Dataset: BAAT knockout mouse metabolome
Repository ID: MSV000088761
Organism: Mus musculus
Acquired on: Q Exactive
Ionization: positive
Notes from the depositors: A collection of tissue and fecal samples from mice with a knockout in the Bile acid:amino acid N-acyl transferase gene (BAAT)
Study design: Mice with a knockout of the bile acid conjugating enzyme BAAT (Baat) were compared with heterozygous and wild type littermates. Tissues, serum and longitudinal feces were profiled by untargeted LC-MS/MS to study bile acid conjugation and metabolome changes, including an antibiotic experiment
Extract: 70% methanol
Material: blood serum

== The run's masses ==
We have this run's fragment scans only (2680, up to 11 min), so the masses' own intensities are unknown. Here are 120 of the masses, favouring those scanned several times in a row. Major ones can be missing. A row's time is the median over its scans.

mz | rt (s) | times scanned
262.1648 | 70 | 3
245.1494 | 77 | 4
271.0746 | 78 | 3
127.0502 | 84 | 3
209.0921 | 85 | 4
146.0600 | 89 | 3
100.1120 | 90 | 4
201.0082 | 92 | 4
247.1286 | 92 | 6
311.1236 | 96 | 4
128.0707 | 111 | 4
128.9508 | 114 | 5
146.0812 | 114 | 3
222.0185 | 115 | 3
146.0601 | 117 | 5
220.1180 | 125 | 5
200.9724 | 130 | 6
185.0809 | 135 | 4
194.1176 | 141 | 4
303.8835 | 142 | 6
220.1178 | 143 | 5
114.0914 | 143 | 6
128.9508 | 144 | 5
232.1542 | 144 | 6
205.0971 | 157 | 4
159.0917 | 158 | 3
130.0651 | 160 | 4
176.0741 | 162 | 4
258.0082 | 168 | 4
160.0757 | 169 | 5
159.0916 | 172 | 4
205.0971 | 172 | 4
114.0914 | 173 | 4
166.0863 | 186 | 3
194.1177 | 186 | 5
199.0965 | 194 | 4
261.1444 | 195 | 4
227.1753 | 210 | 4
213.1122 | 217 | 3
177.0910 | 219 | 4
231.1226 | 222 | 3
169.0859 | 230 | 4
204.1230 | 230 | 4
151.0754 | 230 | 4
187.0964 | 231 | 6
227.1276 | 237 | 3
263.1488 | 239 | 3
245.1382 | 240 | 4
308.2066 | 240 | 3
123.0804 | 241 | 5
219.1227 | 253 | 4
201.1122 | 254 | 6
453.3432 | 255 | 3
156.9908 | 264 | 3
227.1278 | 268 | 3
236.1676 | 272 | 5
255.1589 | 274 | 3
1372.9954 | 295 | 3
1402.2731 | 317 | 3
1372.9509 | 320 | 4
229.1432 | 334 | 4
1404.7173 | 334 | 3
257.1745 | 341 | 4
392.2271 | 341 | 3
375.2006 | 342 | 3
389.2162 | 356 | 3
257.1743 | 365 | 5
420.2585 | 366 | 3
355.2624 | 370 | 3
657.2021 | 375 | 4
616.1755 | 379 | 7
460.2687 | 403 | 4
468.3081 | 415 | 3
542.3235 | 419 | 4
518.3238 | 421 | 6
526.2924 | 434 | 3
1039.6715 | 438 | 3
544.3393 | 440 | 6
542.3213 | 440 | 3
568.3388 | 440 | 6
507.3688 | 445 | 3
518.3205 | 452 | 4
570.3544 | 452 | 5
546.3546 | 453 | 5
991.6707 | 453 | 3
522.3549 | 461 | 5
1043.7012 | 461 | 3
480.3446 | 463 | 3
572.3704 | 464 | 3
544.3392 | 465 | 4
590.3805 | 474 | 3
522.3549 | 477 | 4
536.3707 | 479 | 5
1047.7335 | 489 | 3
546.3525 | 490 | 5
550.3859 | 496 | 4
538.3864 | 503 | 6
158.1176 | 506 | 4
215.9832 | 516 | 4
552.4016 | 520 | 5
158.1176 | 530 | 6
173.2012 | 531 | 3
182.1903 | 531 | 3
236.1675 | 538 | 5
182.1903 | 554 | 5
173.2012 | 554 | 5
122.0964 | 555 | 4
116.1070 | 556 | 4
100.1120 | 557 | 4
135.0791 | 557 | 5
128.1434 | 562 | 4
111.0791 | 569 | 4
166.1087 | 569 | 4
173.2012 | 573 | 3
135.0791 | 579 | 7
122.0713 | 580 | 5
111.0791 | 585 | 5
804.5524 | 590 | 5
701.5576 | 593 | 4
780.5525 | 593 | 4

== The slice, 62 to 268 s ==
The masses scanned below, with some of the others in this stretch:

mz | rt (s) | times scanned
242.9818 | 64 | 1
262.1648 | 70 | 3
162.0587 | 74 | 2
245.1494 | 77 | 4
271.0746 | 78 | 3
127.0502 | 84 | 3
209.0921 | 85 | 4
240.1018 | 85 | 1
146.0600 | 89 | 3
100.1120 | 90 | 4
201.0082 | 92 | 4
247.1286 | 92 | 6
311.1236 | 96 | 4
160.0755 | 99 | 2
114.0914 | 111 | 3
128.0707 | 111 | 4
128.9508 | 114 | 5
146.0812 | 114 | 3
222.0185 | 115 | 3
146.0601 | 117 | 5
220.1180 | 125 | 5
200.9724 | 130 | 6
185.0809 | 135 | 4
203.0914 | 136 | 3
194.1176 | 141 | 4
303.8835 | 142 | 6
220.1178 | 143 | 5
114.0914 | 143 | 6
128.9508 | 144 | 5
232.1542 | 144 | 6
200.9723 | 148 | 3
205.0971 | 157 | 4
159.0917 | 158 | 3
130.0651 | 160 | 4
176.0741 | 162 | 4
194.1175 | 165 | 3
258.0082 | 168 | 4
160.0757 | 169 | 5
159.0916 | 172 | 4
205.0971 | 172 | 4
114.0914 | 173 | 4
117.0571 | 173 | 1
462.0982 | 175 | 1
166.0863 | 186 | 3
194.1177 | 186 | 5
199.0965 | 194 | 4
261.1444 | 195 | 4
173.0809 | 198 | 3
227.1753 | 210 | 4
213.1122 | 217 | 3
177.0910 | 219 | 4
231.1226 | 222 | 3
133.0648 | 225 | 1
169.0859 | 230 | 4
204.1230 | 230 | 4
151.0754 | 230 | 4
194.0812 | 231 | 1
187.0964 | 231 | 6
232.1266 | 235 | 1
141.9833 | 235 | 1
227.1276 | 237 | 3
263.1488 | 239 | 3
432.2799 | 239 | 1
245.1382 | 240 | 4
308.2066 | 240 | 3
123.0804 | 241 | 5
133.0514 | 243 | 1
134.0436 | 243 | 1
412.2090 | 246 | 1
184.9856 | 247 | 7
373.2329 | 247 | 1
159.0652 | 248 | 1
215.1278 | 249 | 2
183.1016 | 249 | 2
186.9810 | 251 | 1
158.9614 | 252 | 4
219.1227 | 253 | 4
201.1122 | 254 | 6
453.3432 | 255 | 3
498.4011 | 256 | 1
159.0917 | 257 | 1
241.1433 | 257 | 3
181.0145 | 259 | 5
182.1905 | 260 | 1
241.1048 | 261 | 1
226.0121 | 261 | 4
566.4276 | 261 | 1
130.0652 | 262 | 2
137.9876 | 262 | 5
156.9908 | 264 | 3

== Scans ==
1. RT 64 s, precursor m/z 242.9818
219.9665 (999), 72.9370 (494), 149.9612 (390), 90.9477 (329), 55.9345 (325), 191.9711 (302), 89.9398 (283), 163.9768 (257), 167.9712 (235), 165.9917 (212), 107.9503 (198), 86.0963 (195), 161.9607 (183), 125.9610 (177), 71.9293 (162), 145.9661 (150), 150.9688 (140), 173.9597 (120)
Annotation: Reads as inorganic or metal-containing ion.

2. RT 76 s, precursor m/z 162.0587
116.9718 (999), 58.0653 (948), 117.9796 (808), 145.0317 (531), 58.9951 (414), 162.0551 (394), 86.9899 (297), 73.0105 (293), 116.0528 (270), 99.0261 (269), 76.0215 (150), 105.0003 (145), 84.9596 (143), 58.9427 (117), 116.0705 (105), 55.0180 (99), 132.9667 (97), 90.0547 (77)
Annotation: Likely formula C6H11NO2S ([M+H]+, ion C6H12NO2S+).
Ranked candidates for C6H11NO2S [M+H]+: CC1(C)NC(C(=O)O)CS1 0.36 | 2-ethyl-1,3-thiazolidine-4-carboxylic acid, CCC1NC(C(=O)O)CS1 0.16 | something else 0.48
Peak formulas, by exact mass: m/z 55.0180 C3H3O+ loss of C3H9NOS | m/z 58.0653 C3H8N+ loss of C3H4O2S | m/z 58.9951 C2H3S+ loss of C4H9NO2 | m/z 73.0105 C3H5S+ loss of C3H7NO2 | m/z 76.0215 C2H6NS+ loss of C4H6O2 | m/z 86.9899 C3H3OS+ loss of C3H9NO | m/z 90.0547 C3H8NO2+ loss of C3H4S | m/z 99.0261 C5H7S+ loss of CH5NO2 | m/z 105.0003 C3H5O2S+ loss of C3H7N | m/z 116.0528 C5H10NS+ loss of CH2O2 | m/z 116.0705 C5H10NO2+ loss of CH2S | m/z 145.0317 C6H9O2S+ loss of NH3

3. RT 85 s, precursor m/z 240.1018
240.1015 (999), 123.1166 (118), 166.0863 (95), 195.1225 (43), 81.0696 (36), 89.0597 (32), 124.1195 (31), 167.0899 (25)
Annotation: Fragments with one fitting formula: 89.0597 C4H9O2+, 81.0696 C6H9+. Possible markers: 89.0597 (polyethylene glycol unit). No confident formula. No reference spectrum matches.

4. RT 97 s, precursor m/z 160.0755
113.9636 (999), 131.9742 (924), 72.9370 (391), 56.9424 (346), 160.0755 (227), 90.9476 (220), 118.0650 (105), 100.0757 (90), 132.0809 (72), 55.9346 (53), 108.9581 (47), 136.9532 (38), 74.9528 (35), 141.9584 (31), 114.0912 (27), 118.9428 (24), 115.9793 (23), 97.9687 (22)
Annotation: The ion is C10H10NO+. This scan alone may not settle the call. Much of the strong signal is not assigned to this ion.

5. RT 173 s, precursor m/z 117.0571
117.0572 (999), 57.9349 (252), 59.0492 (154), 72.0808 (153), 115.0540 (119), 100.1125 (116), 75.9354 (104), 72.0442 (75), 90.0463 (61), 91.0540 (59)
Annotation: Mass differences fit HCN to 90.0463. No confident formula. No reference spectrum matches.

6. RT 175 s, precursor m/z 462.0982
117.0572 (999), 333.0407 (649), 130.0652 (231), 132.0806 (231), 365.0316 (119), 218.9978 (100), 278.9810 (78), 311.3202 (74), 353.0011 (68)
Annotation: Fragments with one fitting formula: 132.0806 C9H10N+, 130.0652 C9H8N+. Possible markers: 130.0652 (indole methylene). Ranked ion formulas (unconfirmed): C22H22Cl2N3O4+, score 0.31. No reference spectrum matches.

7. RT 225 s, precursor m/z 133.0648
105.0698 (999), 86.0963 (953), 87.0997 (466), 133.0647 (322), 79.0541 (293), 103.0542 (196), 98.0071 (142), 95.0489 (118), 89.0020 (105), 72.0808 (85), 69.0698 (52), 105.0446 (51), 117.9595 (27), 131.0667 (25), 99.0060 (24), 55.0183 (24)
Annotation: Mass differences fit CO to 105.0698, CH2O to 103.0542. Fragments with one fitting formula: 105.0698 C8H9+, 105.0446 C6H5N2+, 103.0542 C8H7+, 86.0963 C5H12N+, 79.0541 C6H7+, 72.0808 C4H10N+, 69.0698 C5H9+. Possible markers: 86.0963 (leucine or isoleucine immonium). No confident formula. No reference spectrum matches.

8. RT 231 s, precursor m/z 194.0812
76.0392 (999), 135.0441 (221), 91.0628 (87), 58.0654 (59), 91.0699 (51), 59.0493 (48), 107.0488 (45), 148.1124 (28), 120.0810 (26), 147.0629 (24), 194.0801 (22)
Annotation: [M+H]+ of C10H11NO3, probably Phenylacetylglycine, O=C(O)CNC(=O)Cc1ccccc1.
Ranked candidates for C10H11NO3 [M+H]+: Phenylacetylglycine, O=C(O)CNC(=O)Cc1ccccc1 0.86 | something else 0.14
Peak formulas, by exact mass: m/z 58.0654 C3H8N+ loss of C7H4O3 | m/z 59.0493 C3H7O+ loss of C7H5NO2 | m/z 76.0392 C2H6NO2+ loss of C8H6O | m/z 107.0488 C7H7O+ loss of C3H5NO2 | m/z 135.0441 C8H7O2+ loss of C2H5NO | m/z 194.0801 C10H12NO3+ (precursor)

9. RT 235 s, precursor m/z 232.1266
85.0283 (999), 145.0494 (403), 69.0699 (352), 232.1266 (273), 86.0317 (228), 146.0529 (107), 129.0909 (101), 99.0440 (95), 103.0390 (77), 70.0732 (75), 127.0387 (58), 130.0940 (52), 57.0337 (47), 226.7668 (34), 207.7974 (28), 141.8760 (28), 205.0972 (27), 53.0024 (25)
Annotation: The ion is C11H19O5+. What was isolated is the M+1 isotope of that ion.

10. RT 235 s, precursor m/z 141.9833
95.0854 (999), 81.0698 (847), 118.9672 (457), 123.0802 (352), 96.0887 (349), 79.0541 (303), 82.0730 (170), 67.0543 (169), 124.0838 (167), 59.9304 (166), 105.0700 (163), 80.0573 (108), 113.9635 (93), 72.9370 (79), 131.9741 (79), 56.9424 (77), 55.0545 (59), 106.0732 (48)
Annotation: No confident formula. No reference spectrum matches.

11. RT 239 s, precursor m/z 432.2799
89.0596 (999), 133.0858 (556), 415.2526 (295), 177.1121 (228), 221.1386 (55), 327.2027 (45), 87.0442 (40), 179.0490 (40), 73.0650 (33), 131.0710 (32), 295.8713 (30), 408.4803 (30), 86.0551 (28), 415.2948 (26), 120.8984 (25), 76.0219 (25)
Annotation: [M+NH4]+ of C18H38O10, probably Nonaethylene glycol, OCCOCCOCCOCCOCCOCCOCCOCCOCCO. Class: Organooxygen compounds.
Ranked candidates for C18H38O10 [M+NH4]+: Nonaethylene glycol, OCCOCCOCCOCCOCCOCCOCCOCCOCCO 0.87 | something else 0.13
Peak formulas, by exact mass: m/z 87.0442 C4H7O2+ | m/z 89.0596 C4H9O2+ (*CCOCCO) | m/z 133.0858 C6H13O3+ (*CCOCCOCCO) | m/z 177.1121 C8H17O4+ (*CCOCCOCCOCCO) | m/z 221.1386 C10H21O5+ (*CCOCCOCCOCCOCCO) | m/z 415.2526 C18H39O10+ loss of NH3

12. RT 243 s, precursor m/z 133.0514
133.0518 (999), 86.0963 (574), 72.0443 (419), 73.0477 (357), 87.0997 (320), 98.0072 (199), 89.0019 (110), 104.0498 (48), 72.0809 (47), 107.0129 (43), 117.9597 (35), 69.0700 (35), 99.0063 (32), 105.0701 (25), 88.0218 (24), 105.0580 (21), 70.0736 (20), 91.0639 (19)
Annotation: Fragments with one fitting formula: 104.0498 C7H6N+, 72.0809 C4H10N+, 72.0443 C3H6NO+, 69.0700 C5H9+. No confident formula. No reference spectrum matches.

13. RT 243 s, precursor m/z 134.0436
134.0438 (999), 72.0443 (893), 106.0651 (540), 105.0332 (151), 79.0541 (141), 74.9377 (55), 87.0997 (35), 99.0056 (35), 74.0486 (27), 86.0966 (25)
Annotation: Fragments with one fitting formula: 72.0443 C3H6NO+. No confident formula. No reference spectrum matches.

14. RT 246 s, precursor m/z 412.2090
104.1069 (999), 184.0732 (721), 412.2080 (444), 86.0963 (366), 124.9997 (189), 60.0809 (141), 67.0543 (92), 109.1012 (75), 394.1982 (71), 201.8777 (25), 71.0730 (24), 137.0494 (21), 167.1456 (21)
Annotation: A weak lead: LPC 9:1;O, C17H34NO8P, [M+H]+.
Peak formulas, by exact mass: m/z 60.0809 C3H10N+ | m/z 67.0543 C5H7+ | m/z 86.0963 C5H12N+ | m/z 104.1069 C5H14NO+ | m/z 109.1012 C8H13+ | m/z 124.9997 C2H6O4P+ | m/z 184.0732 C5H15NO4P+ | m/z 394.1982 C17H33NO7P+ loss of H2O | m/z 412.2080 C17H35NO8P+ (precursor)

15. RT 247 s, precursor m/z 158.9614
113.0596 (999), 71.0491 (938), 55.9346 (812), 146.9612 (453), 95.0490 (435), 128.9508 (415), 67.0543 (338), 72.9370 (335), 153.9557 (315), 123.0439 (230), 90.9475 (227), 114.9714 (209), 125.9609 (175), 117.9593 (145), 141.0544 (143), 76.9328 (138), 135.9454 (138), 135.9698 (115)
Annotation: Reads as salt cluster ion.

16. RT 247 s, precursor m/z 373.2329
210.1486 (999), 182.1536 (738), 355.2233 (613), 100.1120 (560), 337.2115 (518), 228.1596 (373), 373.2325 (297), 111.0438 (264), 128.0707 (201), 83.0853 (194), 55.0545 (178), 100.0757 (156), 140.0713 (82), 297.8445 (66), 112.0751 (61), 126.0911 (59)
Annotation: [M+H]+ of C18H32N2O6, probably O=C(O)CCCCC(=O)NCCCCCCNC(=O)CCCCC(=O)O.
Ranked candidates for C18H32N2O6 [M+H]+: O=C(O)CCCCC(=O)NCCCCCCNC(=O)CCCCC(=O)O 0.75 | something else 0.25
Peak formulas, by exact mass: m/z 55.0545 C4H7+ | m/z 83.0853 C6H11+ | m/z 100.0757 C5H10NO+ | m/z 100.1120 C6H14N+ | m/z 111.0438 C6H7O2+ | m/z 112.0751 C6H10NO+ | m/z 126.0911 C7H12NO+ | m/z 128.0707 C6H10NO2+ | m/z 140.0713 C7H10NO2+ | m/z 182.1536 C11H20NO+ loss of C7H13NO5 | m/z 210.1486 C12H20NO2+ loss of C6H13NO4 | m/z 228.1596 C12H22NO3+ (*CCCCCCNC(=O)CCCCC(=O)O) | m/z 337.2115 C18H29N2O4+ loss of 2 H2O | m/z 355.2233 C18H31N2O5+ loss of H2O | m/z 373.2325 C18H33N2O6+ (precursor)

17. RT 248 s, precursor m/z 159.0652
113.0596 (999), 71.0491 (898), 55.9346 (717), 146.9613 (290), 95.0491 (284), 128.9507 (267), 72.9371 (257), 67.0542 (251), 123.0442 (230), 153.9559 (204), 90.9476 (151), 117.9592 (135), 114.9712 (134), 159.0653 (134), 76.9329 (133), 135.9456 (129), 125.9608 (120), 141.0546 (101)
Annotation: Likely formula C7H10O4 ([M+H]+, ion C7H11O4+).
Peak formulas, by exact mass: m/z 67.0542 C5H7+ loss of C2H4O4 | m/z 71.0491 C4H7O+ loss of C3H4O3 | m/z 95.0491 C6H7O+ loss of CH2O2 + H2O | m/z 113.0596 C6H9O2+ loss of CH2O2 | m/z 123.0442 C7H7O2+ loss of 2 H2O | m/z 141.0546 C7H9O3+ loss of H2O | m/z 159.0653 C7H11O4+ (precursor)

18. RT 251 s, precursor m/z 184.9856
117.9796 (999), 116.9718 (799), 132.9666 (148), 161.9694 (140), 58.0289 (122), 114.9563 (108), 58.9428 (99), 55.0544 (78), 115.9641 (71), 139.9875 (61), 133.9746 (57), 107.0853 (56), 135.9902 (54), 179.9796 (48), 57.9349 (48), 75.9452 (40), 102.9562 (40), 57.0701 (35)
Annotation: Reads as inorganic or metal-containing ion.

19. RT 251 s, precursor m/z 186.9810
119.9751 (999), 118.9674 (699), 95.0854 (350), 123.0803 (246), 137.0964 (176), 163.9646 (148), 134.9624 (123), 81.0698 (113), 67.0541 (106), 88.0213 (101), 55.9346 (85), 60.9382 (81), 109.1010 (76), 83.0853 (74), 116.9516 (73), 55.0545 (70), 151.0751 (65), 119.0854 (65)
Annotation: Reads as inorganic or metal-containing ion. This scan alone may not settle the call.

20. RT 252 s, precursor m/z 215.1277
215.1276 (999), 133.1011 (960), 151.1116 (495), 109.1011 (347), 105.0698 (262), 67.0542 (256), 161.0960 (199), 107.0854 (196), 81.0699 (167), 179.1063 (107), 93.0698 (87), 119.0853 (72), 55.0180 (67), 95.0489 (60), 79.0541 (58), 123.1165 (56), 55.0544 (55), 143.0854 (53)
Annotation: A weak lead: FA 11:2;O2, C11H18O4, [M+H]+.
Peak formulas, by exact mass: m/z 55.0180 C3H3O+ loss of C8H16O3 | m/z 55.0544 C4H7+ loss of C7H12O4 | m/z 67.0542 C5H7+ loss of C6H12O4 | m/z 79.0541 C6H7+ loss of C5H12O4 | m/z 81.0699 C6H9+ loss of C5H10O4 | m/z 93.0698 C7H9+ loss of C4H10O4 | m/z 95.0489 C6H7O+ loss of C5H12O3 | m/z 105.0698 C8H9+ | m/z 107.0854 C8H11+ loss of C3H8O4 | m/z 109.1011 C8H13+ loss of C3H6O4 | m/z 119.0853 C9H11+ | m/z 123.1165 C9H15+ loss of C2H4O4 | m/z 133.1011 C10H13+ | m/z 143.0854 C11H11+ | m/z 151.1116 C10H15O+ loss of CH2O2 + H2O | m/z 161.0960 C11H13O+ loss of 3 H2O | m/z 179.1063 C11H15O2+ loss of 2 H2O | m/z 215.1276 C11H19O4+ (precursor)

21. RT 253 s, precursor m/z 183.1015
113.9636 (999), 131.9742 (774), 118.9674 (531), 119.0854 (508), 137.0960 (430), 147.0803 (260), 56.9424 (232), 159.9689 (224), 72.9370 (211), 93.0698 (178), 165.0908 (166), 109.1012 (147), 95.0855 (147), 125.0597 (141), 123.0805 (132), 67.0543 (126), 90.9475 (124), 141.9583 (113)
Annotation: Likely formula C10H14O3 ([M+H]+, ion C10H15O3+). Much of the strong signal is not assigned to this ion.

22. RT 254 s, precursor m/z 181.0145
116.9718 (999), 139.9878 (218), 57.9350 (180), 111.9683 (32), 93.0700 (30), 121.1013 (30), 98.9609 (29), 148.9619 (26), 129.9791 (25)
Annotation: Reads as inorganic or metal-containing ion.

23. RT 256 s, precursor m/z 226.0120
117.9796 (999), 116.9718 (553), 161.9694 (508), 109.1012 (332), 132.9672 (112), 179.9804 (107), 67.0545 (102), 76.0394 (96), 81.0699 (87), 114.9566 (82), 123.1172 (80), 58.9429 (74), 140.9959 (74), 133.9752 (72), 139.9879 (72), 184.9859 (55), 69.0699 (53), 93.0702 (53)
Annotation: Reads as inorganic or metal-containing ion. This scan alone may not settle the call.

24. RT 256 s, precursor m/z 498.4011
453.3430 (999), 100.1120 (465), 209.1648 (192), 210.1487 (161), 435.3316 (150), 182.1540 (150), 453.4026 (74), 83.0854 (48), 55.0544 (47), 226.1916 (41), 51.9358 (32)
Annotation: Mass differences fit C2H7N to 453.3430. Fragments with one fitting formula: 100.1120 C6H14N+. No confident formula. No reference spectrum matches.

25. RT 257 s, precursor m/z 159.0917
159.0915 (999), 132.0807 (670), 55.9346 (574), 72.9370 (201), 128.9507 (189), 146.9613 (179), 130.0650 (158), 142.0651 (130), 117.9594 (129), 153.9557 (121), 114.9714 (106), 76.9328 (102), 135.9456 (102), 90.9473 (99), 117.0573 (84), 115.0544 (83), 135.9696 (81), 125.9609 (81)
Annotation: Ion formula probably C10H11N2+.

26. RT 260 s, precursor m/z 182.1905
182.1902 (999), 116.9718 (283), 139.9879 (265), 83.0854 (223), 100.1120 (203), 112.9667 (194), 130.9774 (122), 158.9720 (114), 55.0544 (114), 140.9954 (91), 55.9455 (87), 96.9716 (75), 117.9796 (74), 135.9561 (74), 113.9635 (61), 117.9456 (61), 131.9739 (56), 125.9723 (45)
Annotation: The ion is C12H24N+.

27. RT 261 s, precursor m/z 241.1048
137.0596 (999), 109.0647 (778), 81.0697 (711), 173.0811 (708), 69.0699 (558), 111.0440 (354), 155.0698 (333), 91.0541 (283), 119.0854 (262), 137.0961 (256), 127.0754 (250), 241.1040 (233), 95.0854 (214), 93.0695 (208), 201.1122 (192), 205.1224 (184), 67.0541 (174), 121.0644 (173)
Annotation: Likely formula C10H18O5 ([M+Na]+, ion C10H18NaO5+). Another ion of the same compound would help confirm this.
Peak formulas, by exact mass: m/z 67.0541 C5H7+ loss of C5H11NaO5 | m/z 69.0699 C5H9+ loss of C5H9NaO5 | m/z 81.0697 C6H9+ loss of C4H9NaO5 | m/z 91.0541 C7H7+ | m/z 93.0695 C7H9+ | m/z 95.0854 C7H11+ loss of C3H7NaO5 | m/z 109.0647 C7H9O+ | m/z 111.0440 C6H7O2+ | m/z 119.0854 C9H11+ | m/z 121.0644 C8H9O+ | m/z 127.0754 C7H11O2+ loss of C3H7NaO3 | m/z 137.0596 C8H9O2+ | m/z 137.0961 C9H13O+ | m/z 155.0698 C8H11O3+ | m/z 173.0811 C8H13O4+ loss of C2H5NaO | m/z 201.1122 C10H17O4+ loss of HNaO | m/z 241.1040 C10H18NaO5+ (precursor)

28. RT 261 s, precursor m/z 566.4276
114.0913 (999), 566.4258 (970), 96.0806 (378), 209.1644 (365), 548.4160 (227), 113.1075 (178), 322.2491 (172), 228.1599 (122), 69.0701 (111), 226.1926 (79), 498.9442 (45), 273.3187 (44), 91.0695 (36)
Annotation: Ion formula probably C30H56N5O5+. Class: Lactams.
Ranked candidates for C30H55N5O5 [M+H]+: O=C1CCCCCNC(=O)CCCCCNC(=O)CCCCCNC(=O)CCCCCNC(=O)CCCCCN1 0.48 | something else 0.52
Peak formulas, by exact mass: m/z 69.0701 C5H9+ | m/z 96.0806 C6H10N+ | m/z 113.1075 C6H13N2+ | m/z 114.0913 C6H12NO+ | m/z 209.1644 C12H21N2O+ | m/z 228.1599 C12H22NO3+ | m/z 322.2491 C18H32N3O2+ | m/z 548.4160 C30H54N5O4+ loss of H2O | m/z 566.4258 C30H56N5O5+ (precursor)

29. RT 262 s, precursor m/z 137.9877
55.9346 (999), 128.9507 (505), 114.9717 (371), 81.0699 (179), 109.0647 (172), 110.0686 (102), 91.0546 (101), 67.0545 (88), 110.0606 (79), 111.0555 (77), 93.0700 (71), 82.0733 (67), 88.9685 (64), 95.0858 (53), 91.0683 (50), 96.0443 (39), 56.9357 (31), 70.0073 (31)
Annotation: Reads as iron adduct ion (FeC4H6N2+).

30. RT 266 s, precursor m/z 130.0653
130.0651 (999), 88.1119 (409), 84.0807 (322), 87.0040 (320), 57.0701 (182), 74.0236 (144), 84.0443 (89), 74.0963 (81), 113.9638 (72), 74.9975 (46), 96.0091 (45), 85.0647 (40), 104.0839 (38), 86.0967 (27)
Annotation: The ion is C9H8N+. This scan alone may not settle the call.

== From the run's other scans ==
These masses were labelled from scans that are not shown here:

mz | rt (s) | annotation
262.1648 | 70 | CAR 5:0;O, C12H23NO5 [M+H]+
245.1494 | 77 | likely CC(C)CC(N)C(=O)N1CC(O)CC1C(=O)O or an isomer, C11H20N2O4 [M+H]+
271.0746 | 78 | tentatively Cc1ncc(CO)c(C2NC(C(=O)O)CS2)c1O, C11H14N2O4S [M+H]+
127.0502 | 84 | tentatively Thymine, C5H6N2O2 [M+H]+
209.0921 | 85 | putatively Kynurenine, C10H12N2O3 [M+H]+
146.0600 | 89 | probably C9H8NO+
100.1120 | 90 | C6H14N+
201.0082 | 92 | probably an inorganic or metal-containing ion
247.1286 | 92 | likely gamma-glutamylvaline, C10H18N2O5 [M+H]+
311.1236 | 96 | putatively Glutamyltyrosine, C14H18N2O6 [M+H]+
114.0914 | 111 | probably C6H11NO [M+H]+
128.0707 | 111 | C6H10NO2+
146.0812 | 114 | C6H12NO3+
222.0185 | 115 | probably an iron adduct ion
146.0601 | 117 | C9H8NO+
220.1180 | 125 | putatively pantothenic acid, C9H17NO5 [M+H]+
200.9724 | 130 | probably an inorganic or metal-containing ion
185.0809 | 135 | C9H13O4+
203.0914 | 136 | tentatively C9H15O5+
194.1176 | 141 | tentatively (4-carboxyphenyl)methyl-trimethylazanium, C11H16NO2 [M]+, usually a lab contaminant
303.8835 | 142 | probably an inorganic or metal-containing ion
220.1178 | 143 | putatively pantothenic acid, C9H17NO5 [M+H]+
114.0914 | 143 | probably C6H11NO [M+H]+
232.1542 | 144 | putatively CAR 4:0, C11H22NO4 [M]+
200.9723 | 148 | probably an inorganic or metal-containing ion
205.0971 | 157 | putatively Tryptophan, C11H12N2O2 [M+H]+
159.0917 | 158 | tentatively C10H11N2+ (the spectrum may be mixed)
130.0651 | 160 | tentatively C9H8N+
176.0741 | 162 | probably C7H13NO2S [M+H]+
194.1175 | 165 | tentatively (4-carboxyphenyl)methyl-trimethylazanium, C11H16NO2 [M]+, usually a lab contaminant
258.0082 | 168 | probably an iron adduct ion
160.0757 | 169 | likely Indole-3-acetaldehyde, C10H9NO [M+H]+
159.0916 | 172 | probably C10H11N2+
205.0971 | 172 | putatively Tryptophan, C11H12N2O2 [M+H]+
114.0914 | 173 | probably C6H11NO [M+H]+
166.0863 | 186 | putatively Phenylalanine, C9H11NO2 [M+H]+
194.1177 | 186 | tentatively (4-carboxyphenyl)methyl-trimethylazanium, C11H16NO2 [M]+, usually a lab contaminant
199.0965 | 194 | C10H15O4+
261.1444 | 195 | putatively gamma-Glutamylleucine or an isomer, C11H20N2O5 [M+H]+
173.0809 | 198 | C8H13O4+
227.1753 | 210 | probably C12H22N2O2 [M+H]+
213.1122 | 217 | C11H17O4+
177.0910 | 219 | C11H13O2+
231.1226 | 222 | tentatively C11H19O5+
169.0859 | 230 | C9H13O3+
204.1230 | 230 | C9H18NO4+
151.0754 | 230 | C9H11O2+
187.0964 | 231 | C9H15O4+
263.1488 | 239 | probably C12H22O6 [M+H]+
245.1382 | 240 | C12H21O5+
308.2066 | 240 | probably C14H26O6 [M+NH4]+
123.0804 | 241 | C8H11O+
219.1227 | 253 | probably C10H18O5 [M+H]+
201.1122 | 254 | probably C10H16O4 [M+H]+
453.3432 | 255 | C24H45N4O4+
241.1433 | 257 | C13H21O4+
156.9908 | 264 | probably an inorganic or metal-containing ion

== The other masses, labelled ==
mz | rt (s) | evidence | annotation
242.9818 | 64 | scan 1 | probably an inorganic or metal-containing ion
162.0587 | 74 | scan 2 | probably C6H11NO2S [M+H]+
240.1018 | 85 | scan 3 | unknown
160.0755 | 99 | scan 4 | probably C10H10NO+ (the spectrum may be mixed)
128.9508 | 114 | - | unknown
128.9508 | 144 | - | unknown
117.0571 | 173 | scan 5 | unknown
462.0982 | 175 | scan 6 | unknown
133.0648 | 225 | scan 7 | unknown
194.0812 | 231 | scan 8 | likely Phenylacetylglycine, C10H11NO3 [M+H]+
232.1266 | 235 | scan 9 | perhaps an isotope peak of C11H19O5+
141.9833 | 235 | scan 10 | unknown
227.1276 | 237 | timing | probably [M+H-2H2O]+ of the molecule that gives 263.1488 (C12H22O6)
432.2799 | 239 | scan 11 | likely Nonaethylene glycol, C18H38O10 [M+NH4]+, usually a lab contaminant
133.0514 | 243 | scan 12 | unknown
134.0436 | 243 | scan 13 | unknown
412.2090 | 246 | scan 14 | tentatively LPC 9:1;O, C17H34NO8P [M+H]+
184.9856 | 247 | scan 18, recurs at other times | probably an inorganic or metal-containing ion (perhaps background, or a peak's tail)
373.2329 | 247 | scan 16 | likely O=C(O)CCCCC(=O)NCCCCCCNC(=O)CCCCC(=O)O, C18H32N2O6 [M+H]+, usually a lab contaminant
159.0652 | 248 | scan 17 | probably C7H10O4 [M+H]+
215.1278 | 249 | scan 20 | tentatively FA 11:2;O2, C11H18O4 [M+H]+
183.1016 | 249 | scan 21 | probably C10H14O3 [M+H]+ (the spectrum may be mixed)
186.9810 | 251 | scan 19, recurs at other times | probably an inorganic or metal-containing ion (perhaps background, or a peak's tail)
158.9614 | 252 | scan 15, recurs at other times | probably a salt cluster ion (perhaps background, or a peak's tail)
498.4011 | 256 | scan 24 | unknown
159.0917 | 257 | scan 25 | tentatively C10H11N2+
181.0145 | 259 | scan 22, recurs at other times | probably an inorganic or metal-containing ion (perhaps background, or a peak's tail)
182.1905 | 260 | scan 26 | probably C12H24N+
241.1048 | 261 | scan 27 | probably C10H18O5 [M+Na]+
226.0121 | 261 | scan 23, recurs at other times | probably an inorganic or metal-containing ion (perhaps background, or a peak's tail)
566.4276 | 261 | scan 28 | tentatively C30H56N5O5+
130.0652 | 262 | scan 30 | probably C9H8N+
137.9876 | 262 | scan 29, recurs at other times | probably an iron adduct ion (perhaps background, or a peak's tail)

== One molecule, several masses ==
- At 239 s, 2 masses probably come from one molecule, C12H22O6: 263.1488 [M+H]+ and 227.1276 [M+H-2H2O]+.